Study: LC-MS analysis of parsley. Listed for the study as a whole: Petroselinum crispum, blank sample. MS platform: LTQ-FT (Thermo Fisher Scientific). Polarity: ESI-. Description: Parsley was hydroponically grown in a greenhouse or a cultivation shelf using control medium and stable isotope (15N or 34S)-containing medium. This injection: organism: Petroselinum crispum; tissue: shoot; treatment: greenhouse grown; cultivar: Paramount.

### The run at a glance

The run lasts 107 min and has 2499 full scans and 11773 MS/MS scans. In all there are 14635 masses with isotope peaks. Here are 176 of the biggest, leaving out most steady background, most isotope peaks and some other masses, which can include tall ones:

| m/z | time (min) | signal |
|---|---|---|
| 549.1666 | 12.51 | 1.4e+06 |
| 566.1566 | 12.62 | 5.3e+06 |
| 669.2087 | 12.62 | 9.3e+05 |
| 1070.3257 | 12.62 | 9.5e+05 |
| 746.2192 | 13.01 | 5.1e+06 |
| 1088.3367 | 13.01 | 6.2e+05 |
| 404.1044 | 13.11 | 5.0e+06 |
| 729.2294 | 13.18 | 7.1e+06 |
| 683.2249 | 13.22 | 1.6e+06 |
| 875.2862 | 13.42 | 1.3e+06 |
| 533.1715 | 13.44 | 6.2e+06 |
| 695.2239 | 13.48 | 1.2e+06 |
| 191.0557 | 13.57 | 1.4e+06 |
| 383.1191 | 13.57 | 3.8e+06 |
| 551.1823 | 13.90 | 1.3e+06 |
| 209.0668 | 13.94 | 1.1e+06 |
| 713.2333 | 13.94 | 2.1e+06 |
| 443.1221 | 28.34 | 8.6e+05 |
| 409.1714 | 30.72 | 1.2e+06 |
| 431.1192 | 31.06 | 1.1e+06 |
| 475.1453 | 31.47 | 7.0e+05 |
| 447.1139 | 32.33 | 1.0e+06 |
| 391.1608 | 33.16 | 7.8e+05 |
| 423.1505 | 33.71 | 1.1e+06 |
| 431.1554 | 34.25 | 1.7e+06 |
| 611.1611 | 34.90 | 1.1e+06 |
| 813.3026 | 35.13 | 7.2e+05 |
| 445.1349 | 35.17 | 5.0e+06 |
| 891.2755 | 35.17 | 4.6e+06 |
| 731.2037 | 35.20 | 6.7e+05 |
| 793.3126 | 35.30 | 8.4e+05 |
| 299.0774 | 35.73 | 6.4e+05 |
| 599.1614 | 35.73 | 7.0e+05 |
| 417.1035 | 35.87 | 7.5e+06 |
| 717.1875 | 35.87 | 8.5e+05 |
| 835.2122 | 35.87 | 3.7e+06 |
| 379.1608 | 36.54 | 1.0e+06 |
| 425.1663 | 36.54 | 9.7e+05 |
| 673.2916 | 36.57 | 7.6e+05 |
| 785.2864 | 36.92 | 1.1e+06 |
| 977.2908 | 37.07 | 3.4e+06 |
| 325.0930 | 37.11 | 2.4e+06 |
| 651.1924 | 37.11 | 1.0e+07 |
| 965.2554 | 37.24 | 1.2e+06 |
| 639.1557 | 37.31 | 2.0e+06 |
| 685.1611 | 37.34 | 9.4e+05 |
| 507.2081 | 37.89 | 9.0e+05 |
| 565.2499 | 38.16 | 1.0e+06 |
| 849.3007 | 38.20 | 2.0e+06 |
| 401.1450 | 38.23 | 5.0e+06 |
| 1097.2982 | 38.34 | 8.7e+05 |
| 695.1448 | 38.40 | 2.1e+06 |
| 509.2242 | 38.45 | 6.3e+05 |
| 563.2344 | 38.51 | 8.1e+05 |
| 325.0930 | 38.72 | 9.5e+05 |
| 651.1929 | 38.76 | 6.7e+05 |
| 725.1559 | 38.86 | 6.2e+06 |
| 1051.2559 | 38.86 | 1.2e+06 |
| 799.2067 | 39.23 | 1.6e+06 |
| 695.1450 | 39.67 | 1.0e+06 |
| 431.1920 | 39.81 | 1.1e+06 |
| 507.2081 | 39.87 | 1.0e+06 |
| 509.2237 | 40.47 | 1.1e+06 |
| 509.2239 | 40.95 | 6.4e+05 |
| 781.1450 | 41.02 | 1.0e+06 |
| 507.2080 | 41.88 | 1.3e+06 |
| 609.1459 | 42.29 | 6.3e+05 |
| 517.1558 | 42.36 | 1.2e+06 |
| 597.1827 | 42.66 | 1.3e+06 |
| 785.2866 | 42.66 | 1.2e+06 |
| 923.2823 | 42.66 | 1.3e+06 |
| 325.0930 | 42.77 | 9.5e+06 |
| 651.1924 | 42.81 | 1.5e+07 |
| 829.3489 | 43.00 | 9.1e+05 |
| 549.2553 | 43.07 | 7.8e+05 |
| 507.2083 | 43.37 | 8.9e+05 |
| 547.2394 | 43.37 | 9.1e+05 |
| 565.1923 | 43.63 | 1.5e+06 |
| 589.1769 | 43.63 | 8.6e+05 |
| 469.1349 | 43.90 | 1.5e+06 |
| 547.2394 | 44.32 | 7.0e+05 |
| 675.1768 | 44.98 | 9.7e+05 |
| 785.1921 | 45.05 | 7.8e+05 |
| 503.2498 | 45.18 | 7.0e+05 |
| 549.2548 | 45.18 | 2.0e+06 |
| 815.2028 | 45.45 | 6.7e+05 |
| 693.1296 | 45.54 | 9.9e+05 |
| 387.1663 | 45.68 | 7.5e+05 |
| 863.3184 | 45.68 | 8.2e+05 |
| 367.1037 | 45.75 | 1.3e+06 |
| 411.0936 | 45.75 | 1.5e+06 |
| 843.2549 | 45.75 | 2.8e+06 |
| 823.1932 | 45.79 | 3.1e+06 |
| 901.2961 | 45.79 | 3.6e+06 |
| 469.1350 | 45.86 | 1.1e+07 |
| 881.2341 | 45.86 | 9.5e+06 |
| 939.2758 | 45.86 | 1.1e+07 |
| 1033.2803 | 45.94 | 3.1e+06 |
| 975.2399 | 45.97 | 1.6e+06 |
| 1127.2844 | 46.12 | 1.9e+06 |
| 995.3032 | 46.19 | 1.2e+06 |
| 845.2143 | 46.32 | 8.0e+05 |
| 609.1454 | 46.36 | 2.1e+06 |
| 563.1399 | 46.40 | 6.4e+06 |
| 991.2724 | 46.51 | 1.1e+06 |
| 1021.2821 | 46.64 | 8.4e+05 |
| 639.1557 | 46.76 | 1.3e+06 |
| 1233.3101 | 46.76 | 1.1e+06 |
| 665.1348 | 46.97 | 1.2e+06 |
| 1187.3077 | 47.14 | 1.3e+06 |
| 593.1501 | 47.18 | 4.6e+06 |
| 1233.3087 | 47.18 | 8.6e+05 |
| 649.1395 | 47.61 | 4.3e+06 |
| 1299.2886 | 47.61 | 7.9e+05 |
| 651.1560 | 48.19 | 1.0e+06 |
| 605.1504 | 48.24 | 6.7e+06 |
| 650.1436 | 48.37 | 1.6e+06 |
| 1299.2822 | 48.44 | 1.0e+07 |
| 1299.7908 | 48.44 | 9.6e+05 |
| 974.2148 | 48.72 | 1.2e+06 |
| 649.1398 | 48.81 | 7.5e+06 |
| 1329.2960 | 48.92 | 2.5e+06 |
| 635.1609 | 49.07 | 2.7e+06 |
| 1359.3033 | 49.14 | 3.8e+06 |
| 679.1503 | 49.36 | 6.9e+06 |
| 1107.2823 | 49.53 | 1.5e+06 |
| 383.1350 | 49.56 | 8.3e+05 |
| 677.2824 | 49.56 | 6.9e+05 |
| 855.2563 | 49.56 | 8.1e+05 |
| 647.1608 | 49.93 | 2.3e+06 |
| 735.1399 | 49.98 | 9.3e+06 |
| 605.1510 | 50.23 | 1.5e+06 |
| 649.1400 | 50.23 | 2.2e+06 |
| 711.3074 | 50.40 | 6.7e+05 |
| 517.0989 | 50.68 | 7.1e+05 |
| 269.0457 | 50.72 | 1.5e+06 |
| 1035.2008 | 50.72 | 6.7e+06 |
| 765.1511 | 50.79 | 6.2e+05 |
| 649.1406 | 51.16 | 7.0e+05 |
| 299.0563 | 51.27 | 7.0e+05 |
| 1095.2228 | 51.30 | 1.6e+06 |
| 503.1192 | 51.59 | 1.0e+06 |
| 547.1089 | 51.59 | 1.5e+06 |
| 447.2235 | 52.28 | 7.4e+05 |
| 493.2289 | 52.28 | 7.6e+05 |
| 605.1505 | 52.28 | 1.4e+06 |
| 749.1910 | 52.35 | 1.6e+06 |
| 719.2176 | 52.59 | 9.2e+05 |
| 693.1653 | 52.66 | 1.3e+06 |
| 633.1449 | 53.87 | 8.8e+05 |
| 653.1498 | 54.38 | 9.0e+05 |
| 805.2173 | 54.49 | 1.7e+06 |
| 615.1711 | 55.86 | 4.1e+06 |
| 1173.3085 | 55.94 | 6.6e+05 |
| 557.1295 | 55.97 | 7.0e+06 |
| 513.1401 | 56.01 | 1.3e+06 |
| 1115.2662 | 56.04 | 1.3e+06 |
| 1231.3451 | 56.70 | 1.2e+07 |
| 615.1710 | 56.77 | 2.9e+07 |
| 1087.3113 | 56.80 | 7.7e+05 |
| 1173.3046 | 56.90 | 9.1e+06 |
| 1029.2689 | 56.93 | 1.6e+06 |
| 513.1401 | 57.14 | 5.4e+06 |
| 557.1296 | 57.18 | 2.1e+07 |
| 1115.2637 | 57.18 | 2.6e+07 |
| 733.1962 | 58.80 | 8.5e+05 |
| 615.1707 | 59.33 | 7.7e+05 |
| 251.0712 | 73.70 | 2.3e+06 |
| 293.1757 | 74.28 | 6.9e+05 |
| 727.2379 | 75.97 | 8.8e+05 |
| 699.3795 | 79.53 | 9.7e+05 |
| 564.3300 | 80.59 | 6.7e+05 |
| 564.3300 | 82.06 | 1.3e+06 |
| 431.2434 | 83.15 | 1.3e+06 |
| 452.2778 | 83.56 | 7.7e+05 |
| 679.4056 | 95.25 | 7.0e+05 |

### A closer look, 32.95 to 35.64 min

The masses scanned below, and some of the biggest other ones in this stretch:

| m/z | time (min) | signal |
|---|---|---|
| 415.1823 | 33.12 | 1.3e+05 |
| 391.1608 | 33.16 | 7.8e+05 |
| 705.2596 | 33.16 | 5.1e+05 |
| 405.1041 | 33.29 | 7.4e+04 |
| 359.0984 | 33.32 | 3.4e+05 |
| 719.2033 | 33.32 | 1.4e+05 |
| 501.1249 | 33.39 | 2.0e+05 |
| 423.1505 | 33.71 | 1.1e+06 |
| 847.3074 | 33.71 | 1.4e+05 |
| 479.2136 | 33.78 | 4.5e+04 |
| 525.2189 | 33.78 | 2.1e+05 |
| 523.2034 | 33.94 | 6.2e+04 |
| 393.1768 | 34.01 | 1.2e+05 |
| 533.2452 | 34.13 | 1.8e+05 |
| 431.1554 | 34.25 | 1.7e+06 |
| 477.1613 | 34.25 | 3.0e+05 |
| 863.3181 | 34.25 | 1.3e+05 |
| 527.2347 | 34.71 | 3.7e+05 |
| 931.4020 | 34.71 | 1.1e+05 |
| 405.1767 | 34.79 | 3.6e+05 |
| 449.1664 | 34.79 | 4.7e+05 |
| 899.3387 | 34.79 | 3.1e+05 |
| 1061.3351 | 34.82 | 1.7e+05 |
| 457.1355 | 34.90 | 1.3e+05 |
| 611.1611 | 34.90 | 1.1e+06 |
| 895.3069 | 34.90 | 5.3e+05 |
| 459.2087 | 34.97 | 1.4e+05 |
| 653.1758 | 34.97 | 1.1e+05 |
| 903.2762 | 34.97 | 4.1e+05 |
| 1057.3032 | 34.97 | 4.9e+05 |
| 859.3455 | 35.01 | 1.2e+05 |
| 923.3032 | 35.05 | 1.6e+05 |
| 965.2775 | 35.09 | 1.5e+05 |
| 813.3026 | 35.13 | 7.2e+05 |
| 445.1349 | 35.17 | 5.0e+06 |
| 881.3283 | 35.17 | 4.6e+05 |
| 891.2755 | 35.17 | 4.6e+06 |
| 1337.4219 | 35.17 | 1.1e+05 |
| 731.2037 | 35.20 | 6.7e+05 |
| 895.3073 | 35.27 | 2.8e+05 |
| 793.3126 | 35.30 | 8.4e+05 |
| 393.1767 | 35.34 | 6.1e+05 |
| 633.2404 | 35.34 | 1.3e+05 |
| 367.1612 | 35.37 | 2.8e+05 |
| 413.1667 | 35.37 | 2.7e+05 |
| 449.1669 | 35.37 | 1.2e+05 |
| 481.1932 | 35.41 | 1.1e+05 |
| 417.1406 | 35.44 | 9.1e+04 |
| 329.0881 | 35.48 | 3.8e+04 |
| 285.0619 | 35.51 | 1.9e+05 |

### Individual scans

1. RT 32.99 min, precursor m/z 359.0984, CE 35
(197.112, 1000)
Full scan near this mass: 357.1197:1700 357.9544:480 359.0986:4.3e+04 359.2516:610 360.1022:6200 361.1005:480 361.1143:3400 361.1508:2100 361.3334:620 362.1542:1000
The ion is C15H19O10-. A better scan would help confirm this. Some main peaks are unassigned, so the spectrum may be mixed.

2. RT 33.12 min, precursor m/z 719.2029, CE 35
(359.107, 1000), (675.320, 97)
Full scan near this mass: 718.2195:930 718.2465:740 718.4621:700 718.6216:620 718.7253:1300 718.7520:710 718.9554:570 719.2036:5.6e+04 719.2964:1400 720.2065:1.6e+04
Tentative formulas, best first: C43H31N2O9- 0.36. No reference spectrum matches.

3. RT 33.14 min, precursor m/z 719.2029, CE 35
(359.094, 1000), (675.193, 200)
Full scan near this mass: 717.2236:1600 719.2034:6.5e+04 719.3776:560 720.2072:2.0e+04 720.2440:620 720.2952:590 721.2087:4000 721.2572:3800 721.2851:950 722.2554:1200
Tentative formulas, best first: C43H31N2O9- 0.39. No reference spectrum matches.

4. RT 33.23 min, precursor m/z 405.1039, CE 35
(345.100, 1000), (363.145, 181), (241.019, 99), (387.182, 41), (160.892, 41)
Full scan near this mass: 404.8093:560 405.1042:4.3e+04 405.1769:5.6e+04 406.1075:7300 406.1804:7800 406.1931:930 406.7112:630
Tentative formulas, best first: C20H22ClN2O3S- 0.17. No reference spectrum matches. The spectrum may be mixed.

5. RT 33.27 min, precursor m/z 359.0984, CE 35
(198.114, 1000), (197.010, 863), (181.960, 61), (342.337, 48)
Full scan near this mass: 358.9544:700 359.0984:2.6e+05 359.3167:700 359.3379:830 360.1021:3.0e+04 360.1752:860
Tentative formulas, best first: C9H20N4O9P- 0.13. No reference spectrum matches.

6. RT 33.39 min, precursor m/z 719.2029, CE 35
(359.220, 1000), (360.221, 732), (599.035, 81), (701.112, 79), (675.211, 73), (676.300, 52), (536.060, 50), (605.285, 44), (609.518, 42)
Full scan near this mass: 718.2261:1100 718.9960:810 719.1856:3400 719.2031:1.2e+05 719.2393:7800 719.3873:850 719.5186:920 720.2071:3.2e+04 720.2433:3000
Ion formula probably C30H39O20-. A better scan would help confirm this.

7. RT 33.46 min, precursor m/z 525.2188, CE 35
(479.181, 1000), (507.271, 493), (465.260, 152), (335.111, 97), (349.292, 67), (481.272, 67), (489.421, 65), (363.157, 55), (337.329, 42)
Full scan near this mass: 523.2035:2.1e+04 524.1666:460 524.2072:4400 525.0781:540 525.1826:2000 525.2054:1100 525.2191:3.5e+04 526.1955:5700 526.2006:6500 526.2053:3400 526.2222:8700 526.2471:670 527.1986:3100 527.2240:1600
Ion formula probably C22H37O14-. A better scan would help confirm this.

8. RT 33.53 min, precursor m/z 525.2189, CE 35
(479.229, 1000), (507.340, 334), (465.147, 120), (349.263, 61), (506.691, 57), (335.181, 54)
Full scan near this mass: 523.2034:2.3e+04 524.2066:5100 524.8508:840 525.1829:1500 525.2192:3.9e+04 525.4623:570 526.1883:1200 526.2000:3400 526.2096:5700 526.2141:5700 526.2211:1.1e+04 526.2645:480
Ion formula probably C22H37O14-. A better scan would help confirm this. Some main peaks are unassigned, so the spectrum may be mixed.

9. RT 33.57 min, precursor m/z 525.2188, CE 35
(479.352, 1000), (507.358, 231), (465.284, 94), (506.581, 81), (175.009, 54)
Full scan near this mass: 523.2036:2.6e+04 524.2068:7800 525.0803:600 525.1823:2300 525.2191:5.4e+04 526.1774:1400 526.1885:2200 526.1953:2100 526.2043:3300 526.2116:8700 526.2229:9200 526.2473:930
Ion formula probably C22H37O14-. A better scan would help confirm this. Some main peaks are unassigned, so the spectrum may be mixed.

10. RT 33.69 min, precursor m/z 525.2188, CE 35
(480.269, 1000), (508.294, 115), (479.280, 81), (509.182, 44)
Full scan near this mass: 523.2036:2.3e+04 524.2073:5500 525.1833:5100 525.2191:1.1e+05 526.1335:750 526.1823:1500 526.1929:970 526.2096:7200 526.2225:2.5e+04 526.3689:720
Ion formula probably C22H37O14-. A better scan would help confirm this. Some main peaks are unassigned, so the spectrum may be mixed.

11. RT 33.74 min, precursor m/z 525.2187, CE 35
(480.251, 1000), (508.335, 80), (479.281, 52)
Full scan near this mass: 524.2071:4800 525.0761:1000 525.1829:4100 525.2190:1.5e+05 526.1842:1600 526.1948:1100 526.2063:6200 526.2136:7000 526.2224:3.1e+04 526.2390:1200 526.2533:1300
Ion formula probably C22H37O14-. A better scan would help confirm this. Some main peaks are unassigned, so the spectrum may be mixed.

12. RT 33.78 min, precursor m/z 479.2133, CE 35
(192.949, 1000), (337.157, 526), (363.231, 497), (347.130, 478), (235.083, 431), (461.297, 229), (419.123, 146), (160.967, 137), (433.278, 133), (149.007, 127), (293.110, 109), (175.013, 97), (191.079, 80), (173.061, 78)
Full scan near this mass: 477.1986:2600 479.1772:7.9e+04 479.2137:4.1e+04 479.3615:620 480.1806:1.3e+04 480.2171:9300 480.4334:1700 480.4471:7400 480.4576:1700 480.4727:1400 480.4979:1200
Ion formula probably C21H35O12-. This ion alone may not settle the call. Some main peaks are unassigned, so the spectrum may be mixed. The spectrum may be mixed.

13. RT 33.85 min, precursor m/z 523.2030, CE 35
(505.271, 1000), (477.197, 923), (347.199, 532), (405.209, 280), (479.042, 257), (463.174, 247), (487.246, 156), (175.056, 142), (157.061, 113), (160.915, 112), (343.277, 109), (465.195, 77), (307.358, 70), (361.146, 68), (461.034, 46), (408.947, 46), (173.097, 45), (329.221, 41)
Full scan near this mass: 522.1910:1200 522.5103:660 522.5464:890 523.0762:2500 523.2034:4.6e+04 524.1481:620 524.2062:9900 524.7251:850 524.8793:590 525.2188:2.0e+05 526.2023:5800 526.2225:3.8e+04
Ion formula probably C22H35O14-. Some main peaks are unassigned, so the spectrum may be mixed.

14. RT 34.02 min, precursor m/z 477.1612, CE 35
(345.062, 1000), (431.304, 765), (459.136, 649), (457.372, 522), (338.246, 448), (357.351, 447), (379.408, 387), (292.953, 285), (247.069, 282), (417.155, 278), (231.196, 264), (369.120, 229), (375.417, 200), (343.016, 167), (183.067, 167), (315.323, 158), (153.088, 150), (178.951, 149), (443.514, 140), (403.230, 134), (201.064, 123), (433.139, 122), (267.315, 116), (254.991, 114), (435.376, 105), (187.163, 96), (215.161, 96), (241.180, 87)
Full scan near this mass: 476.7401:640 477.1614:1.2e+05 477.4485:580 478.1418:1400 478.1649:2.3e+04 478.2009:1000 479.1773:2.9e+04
Ion formula probably C20H29O13-. Some main peaks are unassigned, so the spectrum may be mixed.

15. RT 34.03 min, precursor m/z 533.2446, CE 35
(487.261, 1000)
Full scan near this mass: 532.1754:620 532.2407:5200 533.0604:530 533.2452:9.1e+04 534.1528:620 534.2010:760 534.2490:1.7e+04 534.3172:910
Tentative formulas, best first: C23H41N4O6S2- 0.12. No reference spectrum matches.

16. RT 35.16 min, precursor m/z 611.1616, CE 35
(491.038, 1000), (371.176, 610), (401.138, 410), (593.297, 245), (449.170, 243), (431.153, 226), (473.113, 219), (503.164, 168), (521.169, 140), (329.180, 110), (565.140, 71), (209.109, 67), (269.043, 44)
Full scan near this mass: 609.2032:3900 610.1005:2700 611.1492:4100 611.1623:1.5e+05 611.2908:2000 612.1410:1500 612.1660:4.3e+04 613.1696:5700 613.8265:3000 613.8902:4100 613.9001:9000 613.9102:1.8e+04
The ion is C27H31O16-. A better scan would help confirm this. Some main peaks are unassigned, so the spectrum may be mixed.

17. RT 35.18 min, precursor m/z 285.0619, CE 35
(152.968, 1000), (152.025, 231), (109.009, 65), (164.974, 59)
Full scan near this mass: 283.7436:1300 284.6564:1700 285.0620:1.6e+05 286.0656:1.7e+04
Tentative formulas, best first: C10H13ClF3N2O2- 0.12. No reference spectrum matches.

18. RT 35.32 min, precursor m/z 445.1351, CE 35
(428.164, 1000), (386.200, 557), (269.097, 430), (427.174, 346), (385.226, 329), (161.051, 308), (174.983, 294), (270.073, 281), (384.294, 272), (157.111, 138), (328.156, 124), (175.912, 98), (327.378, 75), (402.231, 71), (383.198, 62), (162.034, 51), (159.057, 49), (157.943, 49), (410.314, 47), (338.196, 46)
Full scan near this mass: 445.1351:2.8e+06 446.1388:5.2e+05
Ion formula probably C19H25O12-. Some main peaks are unassigned, so the spectrum may be mixed.

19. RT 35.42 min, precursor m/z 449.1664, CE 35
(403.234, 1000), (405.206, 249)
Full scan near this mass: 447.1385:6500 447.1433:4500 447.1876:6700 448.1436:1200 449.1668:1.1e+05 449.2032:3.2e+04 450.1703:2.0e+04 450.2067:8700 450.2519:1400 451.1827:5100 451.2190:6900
Ion formula probably C19H29O12-. A better scan would help confirm this. Some main peaks are unassigned, so the spectrum may be mixed.

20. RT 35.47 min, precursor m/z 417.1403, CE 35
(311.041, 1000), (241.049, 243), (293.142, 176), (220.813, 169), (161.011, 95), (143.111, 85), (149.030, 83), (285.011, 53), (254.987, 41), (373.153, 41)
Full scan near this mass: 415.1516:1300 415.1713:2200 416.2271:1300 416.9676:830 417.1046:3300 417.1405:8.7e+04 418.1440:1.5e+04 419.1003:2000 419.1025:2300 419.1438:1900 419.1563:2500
Tentative formulas, best first: C20H22FN4O3S- 0.86. The first would be C20H23FN4O3S as [M-H]-. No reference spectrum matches.

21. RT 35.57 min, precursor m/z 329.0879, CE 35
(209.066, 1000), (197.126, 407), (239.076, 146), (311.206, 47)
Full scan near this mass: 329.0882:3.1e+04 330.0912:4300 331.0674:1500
Ion formula probably C14H17O9-. A better scan would help confirm this. (p = 0.75).
Peaks: 209.066 C7H13O7- loss of C7H4O2

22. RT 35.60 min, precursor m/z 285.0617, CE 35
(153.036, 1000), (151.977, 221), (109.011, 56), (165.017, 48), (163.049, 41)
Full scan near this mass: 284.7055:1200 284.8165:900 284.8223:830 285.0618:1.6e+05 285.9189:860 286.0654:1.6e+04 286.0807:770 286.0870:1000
Level 4: C10H14ClF3N2O2 | [M-H]-.
Peaks: 165.017 C6H4F3O2- loss of C4H9ClN2 | 163.049 C6H6F3N2- loss of C4H7ClO2 | 153.036 C8H6FO2- | 109.011 C3H3F2O2- loss of C7H10ClFN2

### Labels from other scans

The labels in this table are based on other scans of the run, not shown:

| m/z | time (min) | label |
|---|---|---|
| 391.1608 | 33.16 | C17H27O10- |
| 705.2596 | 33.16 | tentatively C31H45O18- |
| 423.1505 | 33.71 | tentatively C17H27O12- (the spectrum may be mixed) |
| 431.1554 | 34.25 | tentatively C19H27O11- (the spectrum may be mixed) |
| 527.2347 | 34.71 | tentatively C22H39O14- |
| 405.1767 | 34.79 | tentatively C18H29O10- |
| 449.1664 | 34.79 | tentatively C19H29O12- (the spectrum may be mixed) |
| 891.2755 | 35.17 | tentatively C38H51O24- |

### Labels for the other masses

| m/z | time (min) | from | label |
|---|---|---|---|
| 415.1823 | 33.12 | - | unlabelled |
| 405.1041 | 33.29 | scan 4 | unlabelled |
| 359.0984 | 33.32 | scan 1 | probably C15H19O10- (the spectrum may be mixed) |
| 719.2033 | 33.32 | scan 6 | tentatively C30H39O20- |
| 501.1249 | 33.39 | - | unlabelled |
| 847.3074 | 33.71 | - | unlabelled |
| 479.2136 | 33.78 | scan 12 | tentatively C21H35O12- (the spectrum may be mixed) |
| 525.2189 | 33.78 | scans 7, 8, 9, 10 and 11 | tentatively C22H37O14- |
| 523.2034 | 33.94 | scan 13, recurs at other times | tentatively C22H35O14- (the spectrum may be mixed) (perhaps background, or a peak's tail) |
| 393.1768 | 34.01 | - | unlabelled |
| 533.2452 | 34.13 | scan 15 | unlabelled |
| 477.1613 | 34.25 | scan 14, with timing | probably [M+HCOO]- of the molecule that gives 431.1554 (tentatively C19H28O11) |
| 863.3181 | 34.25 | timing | probably [2M-H]- of the molecule that gives 431.1554 (tentatively C19H28O11) |
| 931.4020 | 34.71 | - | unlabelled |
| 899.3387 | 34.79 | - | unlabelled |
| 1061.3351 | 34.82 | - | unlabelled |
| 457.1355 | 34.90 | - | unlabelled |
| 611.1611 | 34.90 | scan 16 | probably C27H31O16- (the spectrum may be mixed) |
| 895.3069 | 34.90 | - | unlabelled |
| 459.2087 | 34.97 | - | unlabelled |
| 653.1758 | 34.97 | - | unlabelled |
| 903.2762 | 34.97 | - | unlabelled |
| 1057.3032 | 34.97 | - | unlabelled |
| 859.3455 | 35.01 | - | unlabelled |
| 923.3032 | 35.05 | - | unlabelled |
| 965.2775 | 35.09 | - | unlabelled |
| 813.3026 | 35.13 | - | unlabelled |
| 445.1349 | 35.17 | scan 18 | tentatively C19H25O12- (the spectrum may be mixed) |
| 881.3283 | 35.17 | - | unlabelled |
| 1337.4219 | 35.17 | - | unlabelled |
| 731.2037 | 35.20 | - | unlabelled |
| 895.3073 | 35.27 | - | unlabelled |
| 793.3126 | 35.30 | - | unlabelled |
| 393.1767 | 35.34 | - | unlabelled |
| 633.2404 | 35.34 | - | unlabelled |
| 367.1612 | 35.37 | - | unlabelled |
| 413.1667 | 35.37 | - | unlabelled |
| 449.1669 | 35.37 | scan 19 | tentatively C19H29O12- (the spectrum may be mixed) |
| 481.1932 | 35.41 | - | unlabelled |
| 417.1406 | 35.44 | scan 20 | unlabelled |
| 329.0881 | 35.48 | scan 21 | tentatively C14H17O9- |
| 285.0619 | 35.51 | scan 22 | probably C10H14ClF3N2O2 [M-H]- |

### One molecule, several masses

- At 34.25 min, 3 masses probably come from one molecule, C19H28O11: 431.1554 [M-H]-, 477.1613 [M+HCOO]- and 863.3181 [2M-H]-.